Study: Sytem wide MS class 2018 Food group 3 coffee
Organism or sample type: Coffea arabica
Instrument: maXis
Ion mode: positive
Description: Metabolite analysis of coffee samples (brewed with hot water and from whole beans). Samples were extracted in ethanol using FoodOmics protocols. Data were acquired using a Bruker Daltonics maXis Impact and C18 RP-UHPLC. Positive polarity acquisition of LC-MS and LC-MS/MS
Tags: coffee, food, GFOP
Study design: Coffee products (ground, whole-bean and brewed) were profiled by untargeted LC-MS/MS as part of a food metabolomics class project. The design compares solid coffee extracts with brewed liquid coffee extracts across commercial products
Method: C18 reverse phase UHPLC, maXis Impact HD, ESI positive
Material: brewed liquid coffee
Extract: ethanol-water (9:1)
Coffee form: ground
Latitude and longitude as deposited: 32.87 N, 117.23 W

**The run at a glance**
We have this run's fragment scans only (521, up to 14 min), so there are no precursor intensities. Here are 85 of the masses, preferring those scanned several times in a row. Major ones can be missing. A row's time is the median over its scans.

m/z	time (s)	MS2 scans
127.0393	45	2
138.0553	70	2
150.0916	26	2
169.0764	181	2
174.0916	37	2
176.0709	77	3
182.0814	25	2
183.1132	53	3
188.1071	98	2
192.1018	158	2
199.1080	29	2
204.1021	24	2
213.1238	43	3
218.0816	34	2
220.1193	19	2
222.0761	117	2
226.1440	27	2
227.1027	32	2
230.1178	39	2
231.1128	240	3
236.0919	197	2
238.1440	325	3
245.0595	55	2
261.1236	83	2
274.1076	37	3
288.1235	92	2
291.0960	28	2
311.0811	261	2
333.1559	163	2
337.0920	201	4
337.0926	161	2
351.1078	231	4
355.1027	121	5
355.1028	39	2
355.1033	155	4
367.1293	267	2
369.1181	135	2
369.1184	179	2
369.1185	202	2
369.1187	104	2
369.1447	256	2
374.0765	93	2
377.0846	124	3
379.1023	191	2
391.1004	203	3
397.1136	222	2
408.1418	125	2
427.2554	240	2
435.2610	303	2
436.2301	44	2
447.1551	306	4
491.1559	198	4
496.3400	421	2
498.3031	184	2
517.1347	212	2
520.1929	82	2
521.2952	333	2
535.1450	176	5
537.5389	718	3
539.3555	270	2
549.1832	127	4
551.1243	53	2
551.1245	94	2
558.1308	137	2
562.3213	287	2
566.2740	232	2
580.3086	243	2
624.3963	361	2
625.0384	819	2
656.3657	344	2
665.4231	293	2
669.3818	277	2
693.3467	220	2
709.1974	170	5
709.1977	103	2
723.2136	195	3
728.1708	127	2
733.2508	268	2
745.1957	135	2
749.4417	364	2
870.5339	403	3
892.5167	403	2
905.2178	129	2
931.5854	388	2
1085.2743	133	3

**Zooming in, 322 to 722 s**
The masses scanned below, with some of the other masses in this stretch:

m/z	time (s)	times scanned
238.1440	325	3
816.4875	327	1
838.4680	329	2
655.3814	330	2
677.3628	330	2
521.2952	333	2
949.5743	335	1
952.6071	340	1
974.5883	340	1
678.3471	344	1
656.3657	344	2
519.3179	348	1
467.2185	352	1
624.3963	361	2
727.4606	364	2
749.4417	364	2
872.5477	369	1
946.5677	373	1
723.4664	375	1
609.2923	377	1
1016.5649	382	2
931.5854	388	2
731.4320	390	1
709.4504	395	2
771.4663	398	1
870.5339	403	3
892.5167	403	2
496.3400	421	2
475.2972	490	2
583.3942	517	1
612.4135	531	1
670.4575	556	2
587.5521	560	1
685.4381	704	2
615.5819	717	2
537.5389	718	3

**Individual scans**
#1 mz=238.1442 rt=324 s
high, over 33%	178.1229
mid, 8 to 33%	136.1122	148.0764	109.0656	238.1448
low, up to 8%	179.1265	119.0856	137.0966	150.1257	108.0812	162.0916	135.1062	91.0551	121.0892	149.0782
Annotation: Likely formula C13H19NO3 ([M+H]+, ion C13H20NO3+). Estimated probability 0.86.
Assigned peaks: 238.1448: C13H20NO3+ precursor; 178.1229: C11H16NO+ (loss of C2H4O2); 148.0764: C9H10NO+ (loss of C4H10O2); 137.0966: C9H13O+ (loss of C4H7NO2); 136.1122: C9H14N+ (loss of C4H6O3); 119.0856: C9H11+ (loss of C4H9NO3); 109.0656: C7H9O+ (loss of C6H11NO2)

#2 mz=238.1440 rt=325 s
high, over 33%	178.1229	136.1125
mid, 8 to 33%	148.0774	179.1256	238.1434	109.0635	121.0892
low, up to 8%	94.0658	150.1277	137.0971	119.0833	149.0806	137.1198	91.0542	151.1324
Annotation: Likely formula C13H19NO3 ([M+H]+, ion C13H20NO3+). Estimated probability 0.89.
Assigned peaks: 238.1434: C13H20NO3+ precursor; 178.1229: C11H16NO+ (loss of C2H4O2); 150.1277: C10H16N+ (loss of C3H4O3); 137.0971: C9H13O+ (loss of C4H7NO2); 136.1125: C9H14N+ (loss of C4H6O3); 94.0658: C6H8N+ (loss of C7H12O3)

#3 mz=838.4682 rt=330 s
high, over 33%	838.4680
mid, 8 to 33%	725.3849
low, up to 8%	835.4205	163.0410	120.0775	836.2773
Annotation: Likely formula C41H65N7O10 ([M+Na]+, ion C41H65N7NaO10+). This scan alone may not settle the call. Estimated probability 0.77.
Assigned peaks: 838.4680: C41H65N7NaO10+ precursor; 725.3849: C35H54N6NaO9+ (loss of C6H11NO); 120.0775: C3H10N3O2+

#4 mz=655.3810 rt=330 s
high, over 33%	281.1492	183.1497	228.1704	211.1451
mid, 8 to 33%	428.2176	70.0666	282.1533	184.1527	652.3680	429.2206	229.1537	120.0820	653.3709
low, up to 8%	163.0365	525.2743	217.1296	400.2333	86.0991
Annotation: Likely formula C34H50N6O7 ([M+H]+, ion C34H51N6O7+). Estimated probability 0.85.
Assigned peaks: 400.2333: C20H34NO7+; 228.1704: C11H22N3O2+; 217.1296: C8H17N4O3+; 211.1451: C11H19N2O2+; 183.1497: C10H19N2O+; 120.0820: C8H10N+

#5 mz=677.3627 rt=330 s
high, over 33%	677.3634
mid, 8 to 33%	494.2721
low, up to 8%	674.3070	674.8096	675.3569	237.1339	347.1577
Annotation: Elutes with scan 4, and the two masses fit one molecule, C34H50N6O7, as [M+H]+ there and [M+Na]+ here. So this ion is probably C34H50N6NaO7+.
Assigned peaks: 494.2721: C22H39N4NaO7+•; 237.1339: C10H21O6+

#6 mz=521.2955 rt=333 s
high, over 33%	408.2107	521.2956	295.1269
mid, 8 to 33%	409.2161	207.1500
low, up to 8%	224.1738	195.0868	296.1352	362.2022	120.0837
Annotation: Likely formula C24H42N4O7 ([M+Na]+, ion C24H42N4NaO7+). Estimated probability 0.94. Likely class: Carboxylic acids and derivatives.
Assigned peaks: 521.2956: C24H42N4NaO7+ precursor; 408.2107: C18H31N3NaO6+ (loss of C6H11NO); 295.1269: C12H20N2NaO5+; 224.1738: C10H23N3NaO+; 207.1500: C12H19N2O+; 195.0868: C7H15O6+

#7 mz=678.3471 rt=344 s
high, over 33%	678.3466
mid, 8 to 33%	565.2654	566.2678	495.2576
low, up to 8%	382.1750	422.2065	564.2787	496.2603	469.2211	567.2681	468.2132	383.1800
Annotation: Tentative composition C34H49N5NaO8+. Estimated probability 0.60.
Assigned peaks: 678.3466: C34H49N5NaO8+ precursor; 564.2787: C28H39N5NaO6+ (loss of C6H10O2); 495.2576: C25H36N4NaO5+ (loss of C9H13NO3); 468.2132: C25H30N3O6+; 422.2065: C22H29N3NaO4+; 382.1750: C19H25N3NaO4+

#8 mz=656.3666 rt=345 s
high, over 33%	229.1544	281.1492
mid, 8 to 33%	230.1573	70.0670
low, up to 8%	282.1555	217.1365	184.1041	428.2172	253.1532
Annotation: Tentative composition C34H50N5O8+. Estimated probability 0.61.
Assigned peaks: 281.1492: C14H21N2O4+; 229.1544: C11H21N2O3+

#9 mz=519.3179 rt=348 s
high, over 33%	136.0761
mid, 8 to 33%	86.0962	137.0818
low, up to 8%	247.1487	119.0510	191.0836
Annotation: Small ions: 136.0761 C8H10NO+, 86.0962 C5H12N+. Possible markers: 136.0761 (tyrosine immonium).

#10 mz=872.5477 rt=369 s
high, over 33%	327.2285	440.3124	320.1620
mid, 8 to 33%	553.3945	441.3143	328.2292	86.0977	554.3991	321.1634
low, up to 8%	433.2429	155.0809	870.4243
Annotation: Likely formula C45H73N7O10 ([M+H]+, ion C45H74N7O10+). Estimated probability 0.80. Likely class: Carboxylic acids and derivatives.
Assigned peaks: 440.3124: C23H42N3O5+; 327.2285: C17H31N2O4+; 155.0809: C7H11N2O2+

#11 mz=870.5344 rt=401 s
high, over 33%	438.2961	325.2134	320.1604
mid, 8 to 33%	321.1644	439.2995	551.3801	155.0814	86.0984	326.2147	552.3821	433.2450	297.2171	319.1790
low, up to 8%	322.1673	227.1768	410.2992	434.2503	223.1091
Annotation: Tentative composition C45H72N7O10+. Estimated probability 0.64.
Assigned peaks: 438.2961: C23H40N3O5+; 320.1604: C16H22N3O4+; 297.2171: C16H29N2O3+; 155.0814: C7H11N2O2+

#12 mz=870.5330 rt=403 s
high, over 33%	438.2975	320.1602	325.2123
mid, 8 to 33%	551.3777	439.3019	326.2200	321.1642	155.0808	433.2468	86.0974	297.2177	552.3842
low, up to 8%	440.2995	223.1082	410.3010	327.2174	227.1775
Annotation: Tentative composition C45H72N7O10+. Estimated probability 0.64.
Assigned peaks: 552.3842: C38H50NO2+; 551.3777: C24H51N6O8+; 326.2200: C15H28N5O3+; 325.2123: C17H29N2O4+; 320.1602: C16H22N3O4+; 297.2177: C16H29N2O3+; 223.1082: C11H15N2O3+; 155.0808: C5H9N5O+•; 86.0974: C5H12N+

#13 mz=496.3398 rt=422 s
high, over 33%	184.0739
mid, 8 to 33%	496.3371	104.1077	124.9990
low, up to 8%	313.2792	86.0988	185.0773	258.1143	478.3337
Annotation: [M+H]+ of LPC 16:0, C24H50NO7P (rule-based lipid annotation).
Assigned peaks: 496.3371: C24H51NO7P+ precursor; 184.0739: C5H15NO4P+; 104.1077: C5H14NO+

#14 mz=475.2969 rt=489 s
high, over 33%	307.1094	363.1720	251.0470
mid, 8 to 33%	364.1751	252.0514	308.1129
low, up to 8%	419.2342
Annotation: Likely formula C28H43O4P ([M+H]+, ion C28H44O4P+). Estimated probability 0.90. Likely class: Organic phosphoric acids and derivatives.
Assigned peaks: 419.2342: C24H36O4P+ (loss of C4H8); 363.1720: C20H28O4P+ (loss of C8H16); 307.1094: C16H20O4P+ (loss of C12H24); 251.0470: C12H12O4P+

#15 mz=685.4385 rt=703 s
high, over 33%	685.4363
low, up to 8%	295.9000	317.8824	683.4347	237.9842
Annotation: Tentative composition C42H63NaO4P+. This ion alone may not settle the call.

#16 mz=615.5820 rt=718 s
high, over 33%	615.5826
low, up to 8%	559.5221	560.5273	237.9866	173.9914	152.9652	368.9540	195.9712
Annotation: Reads as inorganic or metal-containing ion. Estimated probability 0.65.

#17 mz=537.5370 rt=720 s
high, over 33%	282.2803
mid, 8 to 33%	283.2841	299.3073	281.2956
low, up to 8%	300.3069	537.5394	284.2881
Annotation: [M+H]+ of C34H68N2O2; a weak lead is N-[2-(hexadecanoylamino)ethyl]hexadecanamide, CCCCCCCCCCCCCCCC(=O)NCCNC(=O)CCCCCCCCCCCCCCC or something close to it. Estimated probability 0.68. Likely class: Fatty Acyls.
Assigned peaks: 537.5394: C34H69N2O2+ precursor; 282.2803: C18H36NO+; 281.2956: C18H37N2+

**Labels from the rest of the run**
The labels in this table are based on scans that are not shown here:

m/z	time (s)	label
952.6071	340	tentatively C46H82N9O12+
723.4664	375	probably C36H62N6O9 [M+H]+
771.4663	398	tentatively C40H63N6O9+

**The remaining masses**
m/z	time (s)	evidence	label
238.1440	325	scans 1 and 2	probably C13H19NO3 [M+H]+
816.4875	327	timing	probably [M+H]+ of the molecule that gives 838.4680 (C41H65N7O10)
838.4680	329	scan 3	probably C41H65N7O10 [M+Na]+
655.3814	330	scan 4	probably C34H50N6O7 [M+H]+
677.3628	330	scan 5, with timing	probably [M+Na]+ of the molecule that gives 655.3814 (C34H50N6O7)
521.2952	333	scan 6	probably C24H42N4O7 [M+Na]+
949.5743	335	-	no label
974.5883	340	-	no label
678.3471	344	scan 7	tentatively C34H49N5NaO8+
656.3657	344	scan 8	tentatively C34H50N5O8+
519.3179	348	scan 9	no label
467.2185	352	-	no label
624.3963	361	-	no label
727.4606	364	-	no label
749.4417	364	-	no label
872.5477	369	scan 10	probably C45H73N7O10 [M+H]+
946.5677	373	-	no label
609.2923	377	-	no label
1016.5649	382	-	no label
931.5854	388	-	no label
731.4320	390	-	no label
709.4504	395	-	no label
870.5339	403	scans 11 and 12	tentatively C45H72N7O10+
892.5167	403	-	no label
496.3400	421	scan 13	LPC 16:0, C24H50NO7P [M+H]+
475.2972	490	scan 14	probably C28H43O4P [M+H]+
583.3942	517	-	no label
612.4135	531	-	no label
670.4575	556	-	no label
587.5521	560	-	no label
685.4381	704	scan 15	tentatively C42H63NaO4P+
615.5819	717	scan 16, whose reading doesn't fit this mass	no label
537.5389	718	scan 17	tentatively N-[2-(hexadecanoylamino)ethyl]hexadecanamide or an isomer, C34H68N2O2 [M+H]+, usually a lab contaminant

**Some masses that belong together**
- At 329 s, 2 masses probably come from one molecule, C41H65N7O10: 838.4680 [M+Na]+ and 816.4875 [M+H]+.
- At 330 s, 2 masses probably come from one molecule, C34H50N6O7: 655.3814 [M+H]+ and 677.3628 [M+Na]+.